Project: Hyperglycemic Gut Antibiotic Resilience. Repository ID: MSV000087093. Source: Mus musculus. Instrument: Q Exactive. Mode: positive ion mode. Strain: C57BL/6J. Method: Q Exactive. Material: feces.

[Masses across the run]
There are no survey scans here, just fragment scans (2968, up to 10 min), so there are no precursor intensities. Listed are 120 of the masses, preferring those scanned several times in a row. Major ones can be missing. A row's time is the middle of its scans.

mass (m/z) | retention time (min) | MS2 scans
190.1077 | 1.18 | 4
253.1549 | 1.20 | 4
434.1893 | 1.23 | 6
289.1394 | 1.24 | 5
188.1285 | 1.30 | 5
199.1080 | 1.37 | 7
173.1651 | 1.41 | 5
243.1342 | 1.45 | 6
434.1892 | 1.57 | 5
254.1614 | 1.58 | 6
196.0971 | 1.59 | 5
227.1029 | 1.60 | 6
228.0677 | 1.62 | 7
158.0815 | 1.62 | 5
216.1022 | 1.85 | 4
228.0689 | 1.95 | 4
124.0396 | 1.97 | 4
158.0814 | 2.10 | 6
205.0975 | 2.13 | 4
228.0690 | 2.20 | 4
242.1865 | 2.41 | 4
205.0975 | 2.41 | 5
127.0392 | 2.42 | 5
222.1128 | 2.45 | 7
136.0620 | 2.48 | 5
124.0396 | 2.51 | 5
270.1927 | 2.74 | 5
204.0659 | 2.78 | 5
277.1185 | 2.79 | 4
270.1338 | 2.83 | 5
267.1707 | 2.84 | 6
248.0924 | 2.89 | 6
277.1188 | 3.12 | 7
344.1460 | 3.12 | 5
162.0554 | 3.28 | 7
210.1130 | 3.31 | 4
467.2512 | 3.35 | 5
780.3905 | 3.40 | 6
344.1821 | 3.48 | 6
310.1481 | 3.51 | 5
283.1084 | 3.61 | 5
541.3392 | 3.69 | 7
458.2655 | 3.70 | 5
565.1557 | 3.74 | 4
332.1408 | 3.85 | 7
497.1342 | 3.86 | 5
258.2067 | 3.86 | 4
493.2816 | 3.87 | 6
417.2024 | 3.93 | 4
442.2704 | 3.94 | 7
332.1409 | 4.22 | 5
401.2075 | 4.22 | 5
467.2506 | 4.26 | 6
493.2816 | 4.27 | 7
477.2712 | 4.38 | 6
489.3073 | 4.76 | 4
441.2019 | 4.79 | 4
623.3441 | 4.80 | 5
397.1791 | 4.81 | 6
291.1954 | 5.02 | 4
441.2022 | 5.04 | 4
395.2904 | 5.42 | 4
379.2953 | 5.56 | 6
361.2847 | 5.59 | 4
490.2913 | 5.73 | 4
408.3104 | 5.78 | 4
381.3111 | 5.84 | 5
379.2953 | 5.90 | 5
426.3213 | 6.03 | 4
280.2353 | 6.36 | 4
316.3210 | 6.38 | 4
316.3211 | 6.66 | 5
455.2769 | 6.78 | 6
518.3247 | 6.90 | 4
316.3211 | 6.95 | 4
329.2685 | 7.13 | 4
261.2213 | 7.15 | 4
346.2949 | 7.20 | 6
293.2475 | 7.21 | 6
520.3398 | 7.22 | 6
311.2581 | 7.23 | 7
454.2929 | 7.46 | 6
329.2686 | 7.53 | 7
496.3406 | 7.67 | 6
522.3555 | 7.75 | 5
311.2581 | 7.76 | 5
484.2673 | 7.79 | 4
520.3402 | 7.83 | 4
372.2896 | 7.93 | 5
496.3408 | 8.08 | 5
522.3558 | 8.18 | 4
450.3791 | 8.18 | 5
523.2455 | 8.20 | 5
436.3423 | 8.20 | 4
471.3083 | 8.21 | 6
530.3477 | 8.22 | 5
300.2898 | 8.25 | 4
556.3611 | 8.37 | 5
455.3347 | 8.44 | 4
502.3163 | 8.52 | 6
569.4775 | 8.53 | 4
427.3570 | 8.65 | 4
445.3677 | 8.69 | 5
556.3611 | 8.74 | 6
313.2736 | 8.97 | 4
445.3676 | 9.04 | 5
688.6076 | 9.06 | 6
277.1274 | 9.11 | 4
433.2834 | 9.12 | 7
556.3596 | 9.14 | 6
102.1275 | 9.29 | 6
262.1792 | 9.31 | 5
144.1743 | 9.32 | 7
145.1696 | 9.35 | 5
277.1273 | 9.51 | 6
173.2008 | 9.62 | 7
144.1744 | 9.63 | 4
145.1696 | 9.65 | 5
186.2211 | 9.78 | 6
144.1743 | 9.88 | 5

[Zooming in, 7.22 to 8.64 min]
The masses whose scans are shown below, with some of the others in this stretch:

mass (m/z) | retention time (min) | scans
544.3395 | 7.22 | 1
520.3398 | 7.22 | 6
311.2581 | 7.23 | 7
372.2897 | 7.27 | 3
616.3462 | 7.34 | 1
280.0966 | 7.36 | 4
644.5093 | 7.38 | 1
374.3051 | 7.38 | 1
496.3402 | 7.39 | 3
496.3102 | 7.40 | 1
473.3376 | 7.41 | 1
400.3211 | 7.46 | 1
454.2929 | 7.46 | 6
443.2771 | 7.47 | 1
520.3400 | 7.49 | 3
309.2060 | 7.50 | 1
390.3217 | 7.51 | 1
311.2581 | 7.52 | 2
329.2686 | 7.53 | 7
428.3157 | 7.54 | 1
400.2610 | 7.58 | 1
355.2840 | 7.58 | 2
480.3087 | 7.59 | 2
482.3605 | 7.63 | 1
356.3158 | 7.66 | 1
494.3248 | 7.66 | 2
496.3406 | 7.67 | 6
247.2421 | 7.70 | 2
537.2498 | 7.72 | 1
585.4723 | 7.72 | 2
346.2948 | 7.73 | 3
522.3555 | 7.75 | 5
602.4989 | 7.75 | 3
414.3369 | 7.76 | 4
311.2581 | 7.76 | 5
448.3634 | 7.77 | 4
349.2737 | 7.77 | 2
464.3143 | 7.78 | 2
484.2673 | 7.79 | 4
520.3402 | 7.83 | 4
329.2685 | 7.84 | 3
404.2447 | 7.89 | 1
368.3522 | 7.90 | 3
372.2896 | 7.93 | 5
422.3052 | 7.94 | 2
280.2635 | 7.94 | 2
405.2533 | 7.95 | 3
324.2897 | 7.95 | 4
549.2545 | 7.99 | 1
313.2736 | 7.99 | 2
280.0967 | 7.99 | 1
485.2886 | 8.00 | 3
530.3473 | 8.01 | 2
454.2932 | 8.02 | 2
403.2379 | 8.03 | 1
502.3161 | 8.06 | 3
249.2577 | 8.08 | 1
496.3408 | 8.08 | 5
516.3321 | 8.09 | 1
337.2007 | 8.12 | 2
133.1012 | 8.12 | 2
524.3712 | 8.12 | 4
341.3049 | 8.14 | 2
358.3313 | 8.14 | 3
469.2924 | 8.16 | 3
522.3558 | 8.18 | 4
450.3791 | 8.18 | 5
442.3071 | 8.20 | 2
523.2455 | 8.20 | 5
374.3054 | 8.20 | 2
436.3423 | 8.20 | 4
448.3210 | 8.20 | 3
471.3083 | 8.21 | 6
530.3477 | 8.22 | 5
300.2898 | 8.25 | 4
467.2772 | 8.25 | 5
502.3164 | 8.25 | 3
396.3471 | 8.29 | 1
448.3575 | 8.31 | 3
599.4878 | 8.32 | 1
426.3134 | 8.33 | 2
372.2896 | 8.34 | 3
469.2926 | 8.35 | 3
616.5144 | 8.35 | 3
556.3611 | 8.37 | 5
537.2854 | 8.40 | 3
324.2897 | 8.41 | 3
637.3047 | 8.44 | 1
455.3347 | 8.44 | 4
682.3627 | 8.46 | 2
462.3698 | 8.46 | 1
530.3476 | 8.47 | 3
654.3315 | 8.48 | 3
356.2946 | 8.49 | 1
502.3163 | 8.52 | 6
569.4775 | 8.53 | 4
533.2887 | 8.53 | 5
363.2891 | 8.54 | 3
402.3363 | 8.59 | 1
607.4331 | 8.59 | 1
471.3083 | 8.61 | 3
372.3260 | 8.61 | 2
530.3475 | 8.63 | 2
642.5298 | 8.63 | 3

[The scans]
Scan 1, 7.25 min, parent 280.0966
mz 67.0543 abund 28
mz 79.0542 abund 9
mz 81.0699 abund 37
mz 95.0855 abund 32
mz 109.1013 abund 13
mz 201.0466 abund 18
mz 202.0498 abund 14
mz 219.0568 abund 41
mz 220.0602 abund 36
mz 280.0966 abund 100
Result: Mass differences fit C6H6 to 202.0498. Low-mass fragments fit 109.1013 C8H13+, 95.0855 C7H11+, 81.0699 C6H9+, 79.0542 C6H7+, 67.0543 C5H7+.

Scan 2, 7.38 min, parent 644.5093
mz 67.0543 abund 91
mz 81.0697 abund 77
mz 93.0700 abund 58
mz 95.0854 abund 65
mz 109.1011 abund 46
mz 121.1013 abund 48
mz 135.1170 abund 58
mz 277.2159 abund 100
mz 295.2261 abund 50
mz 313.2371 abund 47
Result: C36H70NO8+; most likely C36H66O8 as [M+NH4]+. No structure assigned. Likely class: Fatty Acyls.
Annotated peaks: m/z 313.2371 C18H33O4+; m/z 295.2261 C18H31O3+; m/z 277.2159 C18H29O2+; m/z 135.1170 C10H15+; m/z 121.1013 C9H13+; m/z 109.1011 C8H13+; m/z 95.0854 C7H11+; m/z 93.0700 C7H9+; m/z 81.0697 C6H9+; m/z 67.0543 C5H7+

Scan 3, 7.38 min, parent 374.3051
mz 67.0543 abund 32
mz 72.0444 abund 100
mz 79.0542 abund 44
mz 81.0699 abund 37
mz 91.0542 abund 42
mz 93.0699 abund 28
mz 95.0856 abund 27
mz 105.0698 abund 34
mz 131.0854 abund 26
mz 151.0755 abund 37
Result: Tentative composition C24H40NO2+.
Annotated peaks: m/z 151.0755 C9H11O2+; m/z 131.0854 C10H11+; m/z 105.0698 C8H9+; m/z 95.0856 C7H11+; m/z 93.0699 C7H9+; m/z 91.0542 C7H7+; m/z 81.0699 C6H9+; m/z 79.0542 C6H7+; m/z 72.0444 C3H6NO+; m/z 67.0543 C5H7+

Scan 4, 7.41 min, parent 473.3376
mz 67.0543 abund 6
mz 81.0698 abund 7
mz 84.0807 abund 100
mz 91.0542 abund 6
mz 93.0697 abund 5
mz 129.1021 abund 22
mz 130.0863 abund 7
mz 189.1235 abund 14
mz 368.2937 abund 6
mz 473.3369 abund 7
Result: C28H45N2O4+; most likely C28H44N2O4 as [M+H]+. No structure assigned. Likely class: Carboxylic acids and derivatives.
Annotated peaks: m/z 473.3369 C28H45N2O4+ precursor; m/z 368.2937 C25H38NO+; m/z 189.1235 C8H17N2O3+; m/z 130.0863 C6H12NO2+; m/z 129.1021 C6H13N2O+; m/z 93.0697 C7H9+; m/z 91.0542 C7H7+; m/z 84.0807 C5H10N+; m/z 81.0698 C6H9+; m/z 67.0543 C5H7+

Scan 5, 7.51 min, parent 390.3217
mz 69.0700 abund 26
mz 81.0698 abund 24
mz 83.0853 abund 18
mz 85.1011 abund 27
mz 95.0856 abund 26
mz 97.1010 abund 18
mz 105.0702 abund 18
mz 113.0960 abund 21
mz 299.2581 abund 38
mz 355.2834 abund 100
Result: A weak lead: MG 18:1;O, C21H40O5, [M+NH4]+.
Annotated peaks: m/z 355.2834 C21H39O4+ loss of H2O + NH3; m/z 299.2581 C18H35O3+ loss of C3H9NO2; m/z 113.0960 C7H13O+; m/z 105.0702 C8H9+; m/z 97.1010 C7H13+; m/z 95.0856 C7H11+; m/z 85.1011 C6H13+; m/z 83.0853 C6H11+; m/z 81.0698 C6H9+; m/z 69.0700 C5H9+

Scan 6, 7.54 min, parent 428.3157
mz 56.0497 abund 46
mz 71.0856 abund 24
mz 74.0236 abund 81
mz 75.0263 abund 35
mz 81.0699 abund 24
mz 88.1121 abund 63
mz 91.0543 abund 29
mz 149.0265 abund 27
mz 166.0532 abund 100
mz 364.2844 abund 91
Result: Low-mass fragments fit 91.0543 C7H7+, 88.1121 C5H14N+, 81.0699 C6H9+, 74.0236 C2H4NO2+, 71.0856 C5H11+, 56.0497 C3H6N+. Often a marker: 91.0543 (benzyl or tropylium); isomers are possible.

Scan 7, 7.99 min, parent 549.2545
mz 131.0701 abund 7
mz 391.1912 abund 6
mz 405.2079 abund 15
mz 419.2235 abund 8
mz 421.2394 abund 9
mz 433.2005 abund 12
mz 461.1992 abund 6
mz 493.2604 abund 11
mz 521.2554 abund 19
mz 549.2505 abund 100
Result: Low-mass fragments fit 131.0701 C6H11O3+.

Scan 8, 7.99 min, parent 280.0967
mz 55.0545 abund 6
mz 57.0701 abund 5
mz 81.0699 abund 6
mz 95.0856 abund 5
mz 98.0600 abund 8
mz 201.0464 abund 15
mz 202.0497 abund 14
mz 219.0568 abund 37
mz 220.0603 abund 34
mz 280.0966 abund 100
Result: Likely calcium adduct ion: CaC11H18N3O3+.

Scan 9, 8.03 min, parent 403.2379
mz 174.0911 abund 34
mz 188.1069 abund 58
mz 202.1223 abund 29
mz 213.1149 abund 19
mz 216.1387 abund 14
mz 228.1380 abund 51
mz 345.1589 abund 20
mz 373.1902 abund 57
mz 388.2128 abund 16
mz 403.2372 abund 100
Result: The ion at 202.1223 would be the monomer if this is a proton-bound dimer. Formula candidates: C26H31N2O2+ 0.83. Top candidate: [M+H]+ of C26H30N2O2. Under C26H31N2O2+: fragments: 373.1902 C24H25N2O2+, 345.1589 C22H21N2O2+, 228.1380 C15H18NO+, 216.1387 C14H18NO+, 202.1223 C13H16NO+, 188.1069 C12H14NO+, 174.0911 C11H12NO+.

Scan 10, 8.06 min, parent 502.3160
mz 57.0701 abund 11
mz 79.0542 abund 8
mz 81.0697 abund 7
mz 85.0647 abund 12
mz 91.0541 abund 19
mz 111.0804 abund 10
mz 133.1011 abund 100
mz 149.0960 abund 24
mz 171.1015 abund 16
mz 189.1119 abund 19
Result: [M+NH4]+ of C29H40O6, probably CCCc1ccc(C2OC(C(O)CO)C3OC(c4ccc(CCC)cc4)OC(CCC)C3O2)cc1. Likely class: Benzene and substituted derivatives.
Annotated peaks: m/z 189.1119 C9H17O4+; m/z 171.1015 C9H15O3+; m/z 149.0960 C10H13O+; m/z 133.1011 C10H13+; m/z 111.0804 C7H11O+; m/z 91.0541 C7H7+ benzyl/tropylium; m/z 85.0647 C5H9O+; m/z 81.0697 C6H9+; m/z 79.0542 C6H7+; m/z 57.0701 C4H9+
Possible structures for C29H40O6 [M+NH4]+ (probability): CCCc1ccc(C2OC(C(O)CO)C3OC(c4ccc(CCC)cc4)OC(CCC)C3O2)cc1: 80%; other: 20%

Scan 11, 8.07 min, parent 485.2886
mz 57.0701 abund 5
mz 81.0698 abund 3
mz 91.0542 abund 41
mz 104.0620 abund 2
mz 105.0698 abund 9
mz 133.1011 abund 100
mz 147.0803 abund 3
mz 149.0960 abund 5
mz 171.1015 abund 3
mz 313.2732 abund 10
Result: [M+H]+ of C29H40O6, probably CCCc1ccc(C2OC(C(O)CO)C3OC(c4ccc(CCC)cc4)OC(CCC)C3O2)cc1. Likely class: Benzene and substituted derivatives.
Annotated peaks: m/z 149.0960 C10H13O+; m/z 133.1011 C10H13+; m/z 105.0698 C8H9+; m/z 91.0542 C7H7+ benzyl/tropylium; m/z 57.0701 C4H9+
Possible structures for C29H40O6 [M+H]+ (probability): CCCc1ccc(C2OC(C(O)CO)C3OC(c4ccc(CCC)cc4)OC(CCC)C3O2)cc1: 86%; other: 14%

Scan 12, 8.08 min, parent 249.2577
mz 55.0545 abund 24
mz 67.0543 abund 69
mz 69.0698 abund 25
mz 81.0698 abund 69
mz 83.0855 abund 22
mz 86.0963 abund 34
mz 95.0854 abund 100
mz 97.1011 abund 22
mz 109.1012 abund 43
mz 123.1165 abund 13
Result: Low-mass fragments fit 123.1165 C9H15+, 109.1012 C8H13+, 97.1011 C7H13+, 95.0854 C7H11+, 83.0855 C6H11+, 81.0698 C6H9+, 69.0698 C5H9+, 67.0543 C5H7+, 55.0545 C4H7+.

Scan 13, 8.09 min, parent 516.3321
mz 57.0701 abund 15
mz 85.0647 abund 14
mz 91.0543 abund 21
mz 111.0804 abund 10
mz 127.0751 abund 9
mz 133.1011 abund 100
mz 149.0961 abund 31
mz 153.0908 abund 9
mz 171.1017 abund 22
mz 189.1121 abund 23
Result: C30H46NO6+; most likely C30H42O6 as [M+NH4]+. No structure assigned.
Annotated peaks: m/z 189.1121 C9H17O4+; m/z 171.1017 C9H15O3+; m/z 153.0908 C9H13O2+; m/z 149.0961 C10H13O+; m/z 133.1011 C10H13+; m/z 127.0751 C7H11O2+; m/z 111.0804 C7H11O+; m/z 91.0543 C7H7+; m/z 85.0647 C5H9O+; m/z 57.0701 C4H9+

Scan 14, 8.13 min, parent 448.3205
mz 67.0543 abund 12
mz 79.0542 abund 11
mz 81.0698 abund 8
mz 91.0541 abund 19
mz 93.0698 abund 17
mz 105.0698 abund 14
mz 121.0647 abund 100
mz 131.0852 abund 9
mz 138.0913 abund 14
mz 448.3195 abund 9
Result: C28H43NNaO2+; most likely C28H43NO2 as [M+Na]+. No structure assigned.
Annotated peaks: m/z 448.3195 C28H43NNaO2+ precursor; m/z 138.0913 C8H12NO+; m/z 131.0852 C10H11+; m/z 121.0647 C8H9O+; m/z 105.0698 C8H9+; m/z 93.0698 C7H9+; m/z 91.0541 C7H7+; m/z 81.0698 C6H9+; m/z 79.0542 C6H7+; m/z 67.0543 C5H7+

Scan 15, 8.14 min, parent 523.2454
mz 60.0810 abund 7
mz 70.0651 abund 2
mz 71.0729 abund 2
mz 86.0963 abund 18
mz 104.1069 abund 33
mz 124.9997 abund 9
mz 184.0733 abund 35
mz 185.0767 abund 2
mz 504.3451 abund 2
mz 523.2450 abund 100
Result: Low-mass fragments fit 104.1069 C5H14NO+, 86.0963 C5H12N+, 70.0651 C4H8N+, 60.0810 C3H10N+. Often a marker: 104.1069 (choline); isomers are possible.

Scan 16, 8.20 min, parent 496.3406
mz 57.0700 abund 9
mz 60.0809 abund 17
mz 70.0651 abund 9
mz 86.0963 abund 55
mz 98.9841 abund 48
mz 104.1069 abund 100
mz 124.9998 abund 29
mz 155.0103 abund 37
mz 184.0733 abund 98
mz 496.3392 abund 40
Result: LPC 16:0, C24H50NO7P, [M+H]+; lysophosphatidylcholine by its class-specific fragments.
Annotated peaks: m/z 496.3392 C24H51NO7P+ precursor; m/z 184.0733 C5H15NO4P+; m/z 155.0103 C3H8O5P+; m/z 124.9998 C2H6O4P+; m/z 104.1069 C5H14NO+; m/z 98.9841 H4O4P+; m/z 86.0963 C5H12N+; m/z 70.0651 C4H8N+; m/z 60.0809 C3H10N+; m/z 57.0700 C4H9+

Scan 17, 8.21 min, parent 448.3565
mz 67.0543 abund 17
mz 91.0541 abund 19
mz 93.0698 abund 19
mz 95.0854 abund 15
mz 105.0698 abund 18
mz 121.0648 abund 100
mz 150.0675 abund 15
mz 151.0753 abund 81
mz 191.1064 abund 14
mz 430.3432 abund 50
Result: Low-mass fragments fit 121.0648 C8H9O+, 105.0698 C8H9+, 95.0854 C7H11+, 93.0698 C7H9+, 91.0541 C7H7+, 67.0543 C5H7+. Often a marker: 91.0541 (benzyl or tropylium); isomers are possible. Formula candidates: C25H51ClNO3+ 0.21.

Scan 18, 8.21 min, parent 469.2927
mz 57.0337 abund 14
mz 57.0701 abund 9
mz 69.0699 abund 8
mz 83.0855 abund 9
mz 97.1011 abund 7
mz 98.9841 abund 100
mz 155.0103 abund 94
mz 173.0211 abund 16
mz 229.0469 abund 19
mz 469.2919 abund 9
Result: [M+H]+ of LPG O-16:1, C22H45O8P.
Annotated peaks: m/z 469.2919 C22H46O8P+ precursor; m/z 229.0469 C6H14O7P+; m/z 173.0211 C3H10O6P+; m/z 155.0103 C3H8O5P+; m/z 98.9841 H4O4P+; m/z 97.1011 C7H13+; m/z 83.0855 C6H11+; m/z 69.0699 C5H9+; m/z 57.0701 C4H9+; m/z 57.0337 C3H5O+

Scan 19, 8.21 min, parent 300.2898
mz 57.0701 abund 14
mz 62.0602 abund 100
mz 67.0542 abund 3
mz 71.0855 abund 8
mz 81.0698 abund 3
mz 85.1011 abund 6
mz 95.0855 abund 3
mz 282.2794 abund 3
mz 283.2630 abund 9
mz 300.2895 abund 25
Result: C18H37NO2, seen as [M+H]+. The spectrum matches Palmitoylethanolamide, CCCCCCCCCCCCCCCC(=O)NCCO (MSI level 2). Shorthand NAE 16:0. Chain isomers are possible. (Organic acids and derivatives > Carboximidic acids and derivatives).
Annotated peaks: m/z 300.2895 C18H38NO2+ precursor; m/z 283.2630 C18H35O2+ loss of NH3; m/z 282.2794 C18H36NO+ loss of H2O; m/z 95.0855 C7H11+; m/z 85.1011 C6H13+; m/z 81.0698 C6H9+; m/z 71.0855 C5H11+; m/z 67.0542 C5H7+; m/z 62.0602 C2H8NO+; m/z 57.0701 C4H9+

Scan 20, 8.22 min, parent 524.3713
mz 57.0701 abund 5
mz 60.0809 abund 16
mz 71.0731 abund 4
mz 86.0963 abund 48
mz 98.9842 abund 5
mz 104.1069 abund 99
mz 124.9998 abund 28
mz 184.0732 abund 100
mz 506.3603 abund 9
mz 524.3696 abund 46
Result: Level 3: LPC 18:0 | C26H54NO7P | [M+H]+.
Annotated peaks: m/z 524.3696 C26H55NO7P+ precursor; m/z 506.3603 C26H53NO6P+ loss of H2O; m/z 184.0732 C5H15NO4P+; m/z 124.9998 C2H6O4P+; m/z 104.1069 C5H14NO+; m/z 98.9842 H4O4P+; m/z 86.0963 C5H12N+; m/z 60.0809 C3H10N+; m/z 57.0701 C4H9+

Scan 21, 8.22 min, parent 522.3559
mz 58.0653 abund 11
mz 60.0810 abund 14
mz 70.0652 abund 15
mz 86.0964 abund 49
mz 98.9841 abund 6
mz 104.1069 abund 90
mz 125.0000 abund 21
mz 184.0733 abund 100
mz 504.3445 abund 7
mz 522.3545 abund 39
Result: lysophosphatidylcholine; LPC 18:1; C26H52NO7P; [M+H]+.
Annotated peaks: m/z 522.3545 C26H53NO7P+ precursor; m/z 504.3445 C26H51NO6P+ loss of H2O; m/z 184.0733 C5H15NO4P+; m/z 125.0000 C2H6O4P+; m/z 104.1069 C5H14NO+; m/z 98.9841 H4O4P+; m/z 86.0964 C5H12N+; m/z 70.0652 C4H8N+; m/z 60.0810 C3H10N+; m/z 58.0653 C3H8N+

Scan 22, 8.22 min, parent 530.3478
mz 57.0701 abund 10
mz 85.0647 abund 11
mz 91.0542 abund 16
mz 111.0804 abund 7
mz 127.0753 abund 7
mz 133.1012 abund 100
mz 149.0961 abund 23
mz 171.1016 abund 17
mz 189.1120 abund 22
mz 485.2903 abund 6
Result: C31H48NO6+; most likely C31H44O6 as [M+NH4]+. No structure assigned. Likely class: Benzene and substituted derivatives.
Annotated peaks: m/z 485.2903 C29H41O6+ loss of C2H7N; m/z 189.1120 C9H17O4+; m/z 171.1016 C9H15O3+; m/z 149.0961 C10H13O+; m/z 133.1012 C10H13+; m/z 127.0753 C7H11O2+; m/z 111.0804 C7H11O+; m/z 91.0542 C7H7+; m/z 85.0647 C5H9O+; m/z 57.0701 C4H9+

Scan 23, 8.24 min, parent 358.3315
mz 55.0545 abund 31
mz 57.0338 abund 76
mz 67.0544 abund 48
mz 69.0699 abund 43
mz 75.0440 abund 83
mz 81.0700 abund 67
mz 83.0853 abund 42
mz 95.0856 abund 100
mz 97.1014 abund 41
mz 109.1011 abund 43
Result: C21H44NO3+; most likely C21H40O3 as [M+NH4]+. No structure assigned.
Annotated peaks: m/z 109.1011 C8H13+; m/z 97.1014 C7H13+; m/z 95.0856 C7H11+; m/z 83.0853 C6H11+; m/z 81.0700 C6H9+; m/z 75.0440 C3H7O2+; m/z 69.0699 C5H9+; m/z 67.0544 C5H7+; m/z 57.0338 C3H5O+; m/z 55.0545 C4H7+

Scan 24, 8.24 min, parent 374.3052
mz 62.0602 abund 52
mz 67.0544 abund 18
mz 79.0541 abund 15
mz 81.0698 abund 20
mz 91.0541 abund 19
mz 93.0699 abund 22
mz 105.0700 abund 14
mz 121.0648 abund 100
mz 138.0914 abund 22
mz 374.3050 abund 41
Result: Lipid: NAE 22:5 (C24H39NO2, [M+H]+).
Annotated peaks: m/z 374.3050 C24H40NO2+ precursor; m/z 138.0914 C8H12NO+; m/z 121.0648 C8H9O+; m/z 105.0700 C8H9+; m/z 93.0699 C7H9+; m/z 91.0541 C7H7+; m/z 81.0698 C6H9+; m/z 79.0541 C6H7+; m/z 67.0544 C5H7+; m/z 62.0602 C2H8NO+

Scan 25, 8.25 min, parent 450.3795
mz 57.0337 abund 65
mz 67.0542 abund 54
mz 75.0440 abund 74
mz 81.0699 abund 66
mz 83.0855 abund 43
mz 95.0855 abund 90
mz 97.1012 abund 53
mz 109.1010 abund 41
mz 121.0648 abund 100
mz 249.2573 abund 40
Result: C24H52NO6+; most likely C24H48O6 as [M+NH4]+. No structure assigned.
Annotated peaks: m/z 121.0648 C8H9O+; m/z 109.1010 C8H13+; m/z 97.1012 C7H13+; m/z 95.0855 C7H11+; m/z 83.0855 C6H11+; m/z 81.0699 C6H9+; m/z 75.0440 C3H7O2+; m/z 67.0542 C5H7+; m/z 57.0337 C3H5O+

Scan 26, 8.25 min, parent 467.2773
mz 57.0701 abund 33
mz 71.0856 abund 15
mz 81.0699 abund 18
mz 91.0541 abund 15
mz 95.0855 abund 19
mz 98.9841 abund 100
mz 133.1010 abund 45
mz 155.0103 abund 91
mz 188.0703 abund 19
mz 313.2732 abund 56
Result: Tentative composition C22H44O8P+.
Annotated peaks: m/z 313.2732 C19H37O3+; m/z 155.0103 C3H8O5P+; m/z 133.1010 C10H13+; m/z 98.9841 H4O4P+; m/z 95.0855 C7H11+; m/z 91.0541 C7H7+; m/z 81.0699 C6H9+; m/z 71.0856 C5H11+; m/z 57.0701 C4H9+

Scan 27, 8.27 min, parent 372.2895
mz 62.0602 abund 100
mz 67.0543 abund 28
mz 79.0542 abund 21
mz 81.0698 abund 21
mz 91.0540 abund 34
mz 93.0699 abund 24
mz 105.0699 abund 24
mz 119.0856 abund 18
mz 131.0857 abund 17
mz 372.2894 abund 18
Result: Fragments are those of a N-acylethanolamine. Mass fits NAE 22:6, C24H37NO2, as [M+H]+.
Annotated peaks: m/z 372.2894 C24H38NO2+ precursor; m/z 131.0857 C10H11+; m/z 119.0856 C9H11+; m/z 105.0699 C8H9+; m/z 93.0699 C7H9+; m/z 91.0540 C7H7+; m/z 81.0698 C6H9+; m/z 79.0542 C6H7+; m/z 67.0543 C5H7+; m/z 62.0602 C2H8NO+

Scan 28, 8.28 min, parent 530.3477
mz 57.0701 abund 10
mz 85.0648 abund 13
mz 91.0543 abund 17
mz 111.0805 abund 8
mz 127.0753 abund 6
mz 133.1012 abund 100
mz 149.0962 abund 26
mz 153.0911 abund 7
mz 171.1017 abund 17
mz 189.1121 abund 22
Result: C31H48NO6+; most likely C31H44O6 as [M+NH4]+. No structure assigned. Likely class: Benzene and substituted derivatives.
Annotated peaks: m/z 189.1121 C9H17O4+; m/z 171.1017 C9H15O3+; m/z 153.0911 C9H13O2+; m/z 149.0962 C10H13O+; m/z 133.1012 C10H13+; m/z 127.0753 C7H11O2+; m/z 111.0805 C7H11O+; m/z 91.0543 C7H7+; m/z 85.0648 C5H9O+; m/z 57.0701 C4H9+

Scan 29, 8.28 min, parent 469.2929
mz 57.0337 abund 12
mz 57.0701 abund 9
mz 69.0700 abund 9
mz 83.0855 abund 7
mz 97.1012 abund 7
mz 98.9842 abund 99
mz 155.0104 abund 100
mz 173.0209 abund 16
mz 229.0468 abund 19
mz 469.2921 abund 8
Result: [M+H]+ of LPG O-16:1, C22H45O8P.
Annotated peaks: m/z 469.2921 C22H46O8P+ precursor; m/z 229.0468 C6H14O7P+; m/z 173.0209 C3H10O6P+; m/z 155.0104 C3H8O5P+; m/z 98.9842 H4O4P+; m/z 97.1012 C7H13+; m/z 83.0855 C6H11+; m/z 69.0700 C5H9+; m/z 57.0701 C4H9+; m/z 57.0337 C3H5O+

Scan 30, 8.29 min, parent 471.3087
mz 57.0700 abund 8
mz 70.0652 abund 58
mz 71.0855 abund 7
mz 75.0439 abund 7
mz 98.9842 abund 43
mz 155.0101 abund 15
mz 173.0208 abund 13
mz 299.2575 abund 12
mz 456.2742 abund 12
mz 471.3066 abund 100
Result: Elutes with scan 25, and the two masses fit one molecule, C24H48O6, as [M+NH4]+ there and [M+K]+ here. Going by this scan only: Low-mass fragments fit 75.0439 C3H7O2+, 71.0855 C5H11+, 70.0652 C4H8N+, 57.0700 C4H9+. Often a marker: 70.0652 (proline immonium); isomers are possible.

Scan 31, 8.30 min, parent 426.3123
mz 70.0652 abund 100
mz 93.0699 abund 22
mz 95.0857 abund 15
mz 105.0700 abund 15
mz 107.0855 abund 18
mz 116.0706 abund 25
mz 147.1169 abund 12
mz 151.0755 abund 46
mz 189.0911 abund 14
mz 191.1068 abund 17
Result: Formula candidates: C26H40N3O2+ 0.70. Top candidate: [M+H]+ of C26H39N3O2. Under C26H40N3O2+: fragments: 191.1068 C12H15O2+, 189.0911 C12H13O2+, 151.0755 C9H11O2+, 147.1169 C11H15+, 116.0706 C5H10NO2+, 107.0855 C8H11+, 105.0700 C8H9+, 95.0857 C7H11+, 93.0699 C7H9+, 70.0652 C4H8N+.

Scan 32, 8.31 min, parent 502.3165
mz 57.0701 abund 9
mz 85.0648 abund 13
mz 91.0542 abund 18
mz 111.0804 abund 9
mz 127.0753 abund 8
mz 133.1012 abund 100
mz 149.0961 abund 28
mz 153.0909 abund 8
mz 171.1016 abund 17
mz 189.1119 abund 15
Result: [M+NH4]+ of C29H40O6; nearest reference CCCc1ccc(C2OC(C(O)CO)C3OC(c4ccc(CCC)cc4)OC(CCC)C3O2)cc1, or a close isomer. (Benzene and substituted derivatives).
Annotated peaks: m/z 189.1119 C9H17O4+; m/z 171.1016 C9H15O3+; m/z 153.0909 C9H13O2+; m/z 149.0961 C10H13O+; m/z 133.1012 C10H13+; m/z 91.0542 C7H7+; m/z 85.0648 C5H9O+

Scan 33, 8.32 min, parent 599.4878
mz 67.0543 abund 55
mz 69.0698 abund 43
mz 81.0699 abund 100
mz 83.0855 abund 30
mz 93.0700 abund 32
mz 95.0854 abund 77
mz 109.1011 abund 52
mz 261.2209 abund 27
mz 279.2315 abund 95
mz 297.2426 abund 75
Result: Tentative composition C35H67O7+.
Annotated peaks: m/z 297.2426 C18H33O3+; m/z 279.2315 C18H31O2+; m/z 261.2209 C18H29O+; m/z 109.1011 C8H13+; m/z 95.0854 C7H11+; m/z 93.0700 C7H9+; m/z 83.0855 C6H11+; m/z 81.0699 C6H9+; m/z 69.0698 C5H9+; m/z 67.0543 C5H7+

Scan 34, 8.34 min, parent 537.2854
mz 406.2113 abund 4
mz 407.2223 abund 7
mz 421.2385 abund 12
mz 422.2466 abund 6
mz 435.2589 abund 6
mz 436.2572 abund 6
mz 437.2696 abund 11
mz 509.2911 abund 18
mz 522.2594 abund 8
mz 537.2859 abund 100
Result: Tentative composition C33H37N4O3+.
Annotated peaks: m/z 537.2859 C33H37N4O3+ precursor; m/z 509.2911 C32H37N4O2+ loss of CO; m/z 437.2696 C29H33N4+; m/z 422.2466 C30H32NO+; m/z 421.2385 C28H29N4+; m/z 407.2223 C27H27N4+; m/z 406.2113 C24H28N3O3+

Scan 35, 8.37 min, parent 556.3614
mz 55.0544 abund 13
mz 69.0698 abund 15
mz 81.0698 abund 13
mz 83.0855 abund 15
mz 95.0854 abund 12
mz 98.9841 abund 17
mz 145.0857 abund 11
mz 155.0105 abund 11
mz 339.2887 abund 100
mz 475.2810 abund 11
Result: Probably LPG 20:1, C26H51O9P, as [M+NH4]+.
Annotated peaks: m/z 475.2810 C24H44O7P+; m/z 339.2887 C21H39O3+; m/z 155.0105 C3H8O5P+; m/z 145.0857 C7H13O3+; m/z 98.9841 H4O4P+; m/z 95.0854 C7H11+; m/z 83.0855 C6H11+; m/z 81.0698 C6H9+; m/z 69.0698 C5H9+; m/z 55.0544 C4H7+

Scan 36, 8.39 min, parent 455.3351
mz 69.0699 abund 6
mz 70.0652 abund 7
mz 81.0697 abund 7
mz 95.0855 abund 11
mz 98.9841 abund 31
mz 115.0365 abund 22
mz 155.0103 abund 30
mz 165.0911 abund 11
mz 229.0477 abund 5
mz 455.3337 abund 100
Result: Low-mass fragments fit 95.0855 C7H11+, 81.0697 C6H9+, 70.0652 C4H8N+, 69.0699 C5H9+. Often a marker: 70.0652 (proline immonium); isomers are possible.

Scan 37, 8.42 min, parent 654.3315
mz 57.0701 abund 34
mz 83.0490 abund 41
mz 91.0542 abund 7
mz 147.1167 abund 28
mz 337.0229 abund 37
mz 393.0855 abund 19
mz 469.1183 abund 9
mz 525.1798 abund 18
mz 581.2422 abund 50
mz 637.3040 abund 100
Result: Tentatively CC(C)(C)c1ccc(OP2(=O)OCC3(CO2)COP(=O)(Oc2ccc(C(C)(C)C)cc2C(C)(C)C)OC3)c(C(C)(C)C)c1 (C33H50O8P2, [M+NH4]+).
Annotated peaks: m/z 637.3040 C33H51O8P2+ loss of NH3; m/z 581.2422 C29H43O8P2+ loss of C4H11N; m/z 525.1798 C25H35O8P2+; m/z 469.1183 C21H27O8P2+; m/z 393.0855 C15H23O8P2+; m/z 337.0229 C11H15O8P2+; m/z 147.1167 C11H15+; m/z 91.0542 C7H7+; m/z 83.0490 C5H7O+; m/z 57.0701 C4H9+
Possible structures for C33H50O8P2 [M+NH4]+ (probability): CC(C)(C)c1ccc(OP2(=O)OCC3(CO2)COP(=O)(Oc2ccc(C(C)(C)C)cc2C(C)(C)C)OC3)c(C(C)(C)C)c1: 51%; other: 49%

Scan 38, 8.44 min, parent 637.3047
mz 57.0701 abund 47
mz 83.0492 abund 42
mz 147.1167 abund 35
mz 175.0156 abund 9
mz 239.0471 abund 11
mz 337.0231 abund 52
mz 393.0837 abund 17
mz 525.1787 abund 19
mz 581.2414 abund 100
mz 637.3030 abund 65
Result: Elutes with scan 37, and the two masses fit one molecule, C33H50O8P2, as [M+NH4]+ there and [M+H]+ here. The ion is then C33H51O8P2+.
Annotated peaks: m/z 637.3030 C33H51O8P2+ precursor; m/z 581.2414 C29H43O8P2+ loss of C4H8; m/z 525.1787 C25H35O8P2+; m/z 337.0231 C11H15O8P2+; m/z 239.0471 C11H12O4P+; m/z 175.0156 C6H8O4P+; m/z 147.1167 C11H15+; m/z 83.0492 C5H7O+; m/z 57.0701 C4H9+

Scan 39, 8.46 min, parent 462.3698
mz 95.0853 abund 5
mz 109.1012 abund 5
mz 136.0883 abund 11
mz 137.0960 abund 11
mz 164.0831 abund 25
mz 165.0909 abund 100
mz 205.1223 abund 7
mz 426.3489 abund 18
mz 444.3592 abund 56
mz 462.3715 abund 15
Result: Mass differences fit H2O to 444.3592, 2 H2O to 426.3489. Formula candidates: C27H48N3O3+ 0.70; C25H53NO4P+ 0.27. Top candidate: [M+H]+ of C27H47N3O3. Under C27H48N3O3+: fragments: 444.3592 C27H46N3O2+, 426.3489 C27H44N3O+, 205.1223 C13H17O2+, 165.0909 C10H13O2+, 137.0960 C9H13O+, 109.1012 C8H13+, 95.0853 C7H11+.

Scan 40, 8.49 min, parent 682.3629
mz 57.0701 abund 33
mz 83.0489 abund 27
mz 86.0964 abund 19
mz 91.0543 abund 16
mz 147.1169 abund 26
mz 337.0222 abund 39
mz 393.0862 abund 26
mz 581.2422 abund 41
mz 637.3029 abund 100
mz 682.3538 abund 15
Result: Mass differences fit C2H7N to 637.3029. Low-mass fragments fit 147.1169 C11H15+, 91.0543 C7H7+, 86.0964 C5H12N+, 83.0489 C5H7O+, 57.0701 C4H9+. Often a marker: 91.0543 (benzyl or tropylium); isomers are possible.

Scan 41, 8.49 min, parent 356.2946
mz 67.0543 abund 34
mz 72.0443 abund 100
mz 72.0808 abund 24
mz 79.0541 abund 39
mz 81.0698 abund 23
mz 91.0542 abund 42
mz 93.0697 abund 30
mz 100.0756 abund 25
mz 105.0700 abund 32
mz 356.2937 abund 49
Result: A weak lead: FA 22:6 amide of dimethylamine, C24H37NO, [M+H]+.
Annotated peaks: m/z 356.2937 C24H38NO+ precursor; m/z 105.0700 C8H9+; m/z 100.0756 C5H10NO+; m/z 93.0697 C7H9+; m/z 91.0542 C7H7+; m/z 81.0698 C6H9+; m/z 79.0541 C6H7+; m/z 72.0808 C4H10N+; m/z 72.0443 C3H6NO+; m/z 67.0543 C5H7+

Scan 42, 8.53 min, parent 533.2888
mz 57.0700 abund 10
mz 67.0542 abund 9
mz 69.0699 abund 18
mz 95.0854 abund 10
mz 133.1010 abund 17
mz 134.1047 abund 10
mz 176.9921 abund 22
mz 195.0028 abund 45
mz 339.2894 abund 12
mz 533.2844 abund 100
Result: Low-mass fragments fit 133.1010 C10H13+, 95.0854 C7H11+, 69.0699 C5H9+, 67.0542 C5H7+, 57.0700 C4H9+.

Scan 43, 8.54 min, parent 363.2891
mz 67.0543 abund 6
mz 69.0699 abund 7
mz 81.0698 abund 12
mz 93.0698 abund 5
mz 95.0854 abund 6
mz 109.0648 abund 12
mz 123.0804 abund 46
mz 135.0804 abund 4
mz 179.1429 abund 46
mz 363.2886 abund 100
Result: [M+H]+ of C23H38O3; a weak lead is methyl 11-(3,4-dimethyl-5-pentylfuran-2-yl)undec-10-enoate, CCCCCc1oc(C=CCCCCCCCCC(=O)OC)c(C)c1C or something close to it. Likely class: Fatty Acyls.
Annotated peaks: m/z 363.2886 C23H39O3+ precursor; m/z 179.1429 C12H19O+; m/z 135.0804 C9H11O+; m/z 123.0804 C8H11O+; m/z 109.0648 C7H9O+; m/z 95.0854 C7H11+; m/z 93.0698 C7H9+; m/z 81.0698 C6H9+; m/z 69.0699 C5H9+; m/z 67.0543 C5H7+

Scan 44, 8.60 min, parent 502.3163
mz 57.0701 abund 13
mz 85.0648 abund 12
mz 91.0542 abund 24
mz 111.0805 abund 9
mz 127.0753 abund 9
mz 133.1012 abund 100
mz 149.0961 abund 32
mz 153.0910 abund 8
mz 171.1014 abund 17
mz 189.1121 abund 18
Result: [M+NH4]+ of C29H40O6, probably CCCc1ccc(C2OC(C(O)CO)C3OC(c4ccc(CCC)cc4)OC(CCC)C3O2)cc1. Likely class: Benzene and substituted derivatives.
Annotated peaks: m/z 189.1121 C9H17O4+; m/z 171.1014 C9H15O3+; m/z 153.0910 C9H13O2+; m/z 149.0961 C10H13O+; m/z 133.1012 C10H13+; m/z 127.0753 C7H11O2+; m/z 111.0805 C7H11O+; m/z 91.0542 C7H7+ benzyl/tropylium; m/z 85.0648 C5H9O+; m/z 57.0701 C4H9+
Possible structures for C29H40O6 [M+NH4]+ (probability): CCCc1ccc(C2OC(C(O)CO)C3OC(c4ccc(CCC)cc4)OC(CCC)C3O2)cc1: 80%; other: 20%

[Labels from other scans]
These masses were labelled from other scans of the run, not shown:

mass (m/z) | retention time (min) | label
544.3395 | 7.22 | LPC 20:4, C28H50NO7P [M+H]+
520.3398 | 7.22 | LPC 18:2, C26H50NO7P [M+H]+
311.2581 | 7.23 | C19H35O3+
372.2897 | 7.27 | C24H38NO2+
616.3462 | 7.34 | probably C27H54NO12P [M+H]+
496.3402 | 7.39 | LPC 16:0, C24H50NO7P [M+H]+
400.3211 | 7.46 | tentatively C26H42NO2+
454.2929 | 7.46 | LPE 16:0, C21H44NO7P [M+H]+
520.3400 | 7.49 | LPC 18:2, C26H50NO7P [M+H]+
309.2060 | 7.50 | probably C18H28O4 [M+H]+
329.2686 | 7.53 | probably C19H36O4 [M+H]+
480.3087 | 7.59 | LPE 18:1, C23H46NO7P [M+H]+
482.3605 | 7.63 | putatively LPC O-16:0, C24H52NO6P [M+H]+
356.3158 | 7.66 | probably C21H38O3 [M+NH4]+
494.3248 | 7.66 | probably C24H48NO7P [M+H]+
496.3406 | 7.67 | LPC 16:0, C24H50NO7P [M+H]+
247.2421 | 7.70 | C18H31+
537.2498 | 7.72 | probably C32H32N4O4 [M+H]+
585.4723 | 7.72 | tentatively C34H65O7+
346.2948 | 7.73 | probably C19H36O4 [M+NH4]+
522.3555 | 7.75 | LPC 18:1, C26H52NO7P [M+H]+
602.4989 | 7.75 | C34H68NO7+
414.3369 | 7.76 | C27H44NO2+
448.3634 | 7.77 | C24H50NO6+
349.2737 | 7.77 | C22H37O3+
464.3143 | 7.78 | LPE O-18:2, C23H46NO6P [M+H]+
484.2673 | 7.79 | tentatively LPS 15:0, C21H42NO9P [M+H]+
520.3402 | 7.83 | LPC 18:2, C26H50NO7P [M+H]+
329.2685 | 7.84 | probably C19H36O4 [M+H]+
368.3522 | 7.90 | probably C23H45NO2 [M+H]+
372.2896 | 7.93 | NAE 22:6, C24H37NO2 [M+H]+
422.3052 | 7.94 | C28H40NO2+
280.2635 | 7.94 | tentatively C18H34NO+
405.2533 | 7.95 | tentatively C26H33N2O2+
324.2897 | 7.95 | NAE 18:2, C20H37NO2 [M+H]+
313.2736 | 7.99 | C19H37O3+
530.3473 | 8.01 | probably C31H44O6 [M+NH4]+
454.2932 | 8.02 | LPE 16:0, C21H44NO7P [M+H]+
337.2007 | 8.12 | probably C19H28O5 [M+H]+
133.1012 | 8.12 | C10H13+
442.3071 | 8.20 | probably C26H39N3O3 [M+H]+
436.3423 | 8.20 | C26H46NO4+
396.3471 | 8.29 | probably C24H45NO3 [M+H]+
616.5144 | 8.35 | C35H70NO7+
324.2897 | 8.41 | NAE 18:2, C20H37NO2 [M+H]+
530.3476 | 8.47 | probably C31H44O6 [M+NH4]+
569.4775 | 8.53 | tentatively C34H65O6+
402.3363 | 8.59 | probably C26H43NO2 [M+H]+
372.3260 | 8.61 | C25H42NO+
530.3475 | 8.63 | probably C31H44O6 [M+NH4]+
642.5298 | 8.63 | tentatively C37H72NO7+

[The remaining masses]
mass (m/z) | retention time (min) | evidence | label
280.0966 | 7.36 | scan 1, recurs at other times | unknown (perhaps background, or a peak's tail)
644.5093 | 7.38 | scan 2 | probably C36H66O8 [M+NH4]+
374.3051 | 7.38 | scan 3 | tentatively C24H40NO2+
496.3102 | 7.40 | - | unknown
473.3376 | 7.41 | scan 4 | probably C28H44N2O4 [M+H]+
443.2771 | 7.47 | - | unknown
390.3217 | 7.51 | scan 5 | tentatively MG 18:1;O, C21H40O5 [M+NH4]+
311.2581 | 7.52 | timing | probably [M+H-H2O]+ of the molecule that gives 329.2686 (C19H36O4)
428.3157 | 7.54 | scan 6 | unknown
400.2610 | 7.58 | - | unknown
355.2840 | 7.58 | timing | probably [M+H-H2O]+ of the molecule that gives 390.3217 (tentatively MG 18:1;O)
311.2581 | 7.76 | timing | probably [M+H-H2O]+ of the molecule that gives 329.2685 (C19H36O4)
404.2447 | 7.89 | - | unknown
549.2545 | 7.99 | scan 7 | unknown
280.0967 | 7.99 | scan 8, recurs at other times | probably a calcium adduct ion (perhaps background, or a peak's tail)
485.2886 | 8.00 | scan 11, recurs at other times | likely CCCc1ccc(C2OC(C(O)CO)C3OC(c4ccc(CCC)cc4)OC(CCC)C3O2)cc1, C29H40O6 [M+H]+ (perhaps background, or a peak's tail)
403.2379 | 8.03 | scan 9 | unknown
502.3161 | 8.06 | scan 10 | likely CCCc1ccc(C2OC(C(O)CO)C3OC(c4ccc(CCC)cc4)OC(CCC)C3O2)cc1, C29H40O6 [M+NH4]+
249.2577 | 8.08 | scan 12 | unknown
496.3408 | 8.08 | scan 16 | LPC 16:0, C24H50NO7P [M+H]+
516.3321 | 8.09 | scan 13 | probably C30H42O6 [M+NH4]+
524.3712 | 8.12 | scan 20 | LPC 18:0, C26H54NO7P [M+H]+
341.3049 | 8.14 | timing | probably [M+H]+ of the molecule that gives 358.3313 (C21H40O3)
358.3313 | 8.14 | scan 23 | probably C21H40O3 [M+NH4]+
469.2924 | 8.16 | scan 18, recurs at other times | LPG O-16:1, C22H45O8P [M+H]+ (perhaps background, or a peak's tail)
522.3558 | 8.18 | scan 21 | LPC 18:1, C26H52NO7P [M+H]+
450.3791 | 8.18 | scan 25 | probably C24H48O6 [M+NH4]+
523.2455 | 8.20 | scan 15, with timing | probably [M+K]+ of the molecule that gives 502.3164 (C29H40O6)
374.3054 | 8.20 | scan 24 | NAE 22:5, C24H39NO2 [M+H]+
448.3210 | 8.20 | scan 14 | probably C28H43NO2 [M+Na]+
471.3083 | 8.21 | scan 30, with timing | probably [M+K]+ of the molecule that gives 450.3791 (C24H48O6)
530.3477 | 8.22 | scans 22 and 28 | probably C31H44O6 [M+NH4]+
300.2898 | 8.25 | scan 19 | putatively Palmitoylethanolamide or an isomer, C18H37NO2 [M+H]+
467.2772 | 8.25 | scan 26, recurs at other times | tentatively C22H44O8P+ (perhaps background, or a peak's tail)
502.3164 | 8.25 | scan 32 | tentatively CCCc1ccc(C2OC(C(O)CO)C3OC(c4ccc(CCC)cc4)OC(CCC)C3O2)cc1 or an isomer, C29H40O6 [M+NH4]+
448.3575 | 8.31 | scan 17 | unknown
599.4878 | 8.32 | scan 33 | tentatively C35H67O7+
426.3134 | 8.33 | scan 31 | unknown
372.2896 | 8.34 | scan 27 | NAE 22:6, C24H37NO2 [M+H]+
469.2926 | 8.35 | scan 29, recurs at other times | LPG O-16:1, C22H45O8P [M+H]+ (perhaps background, or a peak's tail)
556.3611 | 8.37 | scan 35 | likely LPG 20:1, C26H51O9P [M+NH4]+
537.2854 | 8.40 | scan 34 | tentatively C33H37N4O3+
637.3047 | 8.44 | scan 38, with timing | probably [M+H]+ of the molecule that gives 654.3315 (C33H50O8P2), usually a lab contaminant
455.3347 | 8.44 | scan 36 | unknown
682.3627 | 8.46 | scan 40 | unknown
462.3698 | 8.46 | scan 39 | unknown
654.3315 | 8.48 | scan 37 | tentatively CC(C)(C)c1ccc(OP2(=O)OCC3(CO2)COP(=O)(Oc2ccc(C(C)(C)C)cc2C(C)(C)C)OC3)c(C(C)(C)C)c1, C33H50O8P2 [M+NH4]+, usually a lab contaminant
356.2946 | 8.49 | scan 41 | tentatively FA 22:6 amide of dimethylamine, C24H37NO [M+H]+
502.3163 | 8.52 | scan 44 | likely CCCc1ccc(C2OC(C(O)CO)C3OC(c4ccc(CCC)cc4)OC(CCC)C3O2)cc1, C29H40O6 [M+NH4]+
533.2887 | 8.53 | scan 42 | unknown
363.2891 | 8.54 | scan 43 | tentatively methyl 11-(3,4-dimethyl-5-pentylfuran-2-yl)undec-10-enoate or an isomer, C23H38O3 [M+H]+
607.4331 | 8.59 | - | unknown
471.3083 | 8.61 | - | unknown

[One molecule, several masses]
- At 7.51 min, 2 masses probably come from one molecule, tentatively MG 18:1;O (C21H40O5): 390.3217 [M+NH4]+ and 355.2840 [M+H-H2O]+.
- At 7.53 min, 2 masses probably come from one molecule, C19H36O4: 329.2686 [M+H]+ and 311.2581 [M+H-H2O]+.
- At 7.84 min, 2 masses probably come from one molecule, C19H36O4: 329.2685 [M+H]+ and 311.2581 [M+H-H2O]+.
- At 8.14 min, 2 masses probably come from one molecule, C21H40O3: 358.3313 [M+NH4]+ and 341.3049 [M+H]+.
- At 8.18 min, 2 masses probably come from one molecule, C24H48O6: 450.3791 [M+NH4]+ and 471.3083 [M+K]+.
- At 8.25 min, 2 masses probably come from one molecule, tentatively CCCc1ccc(C2OC(C(O)CO)C3OC(c4ccc(CCC)cc4)OC(CCC)C3O2)cc1 or an isomer (C29H40O6): 502.3164 [M+NH4]+ and 523.2455 [M+K]+.
- At 8.48 min, 2 masses probably come from one molecule, tentatively CC(C)(C)c1ccc(OP2(=O)OCC3(CO2)COP(=O)(Oc2ccc(C(C)(C)C)cc2C(C)(C)C)OC3)c(C(C)(C)C)c1 (C33H50O8P2), usually a lab contaminant: 654.3315 [M+NH4]+ and 637.3047 [M+H]+.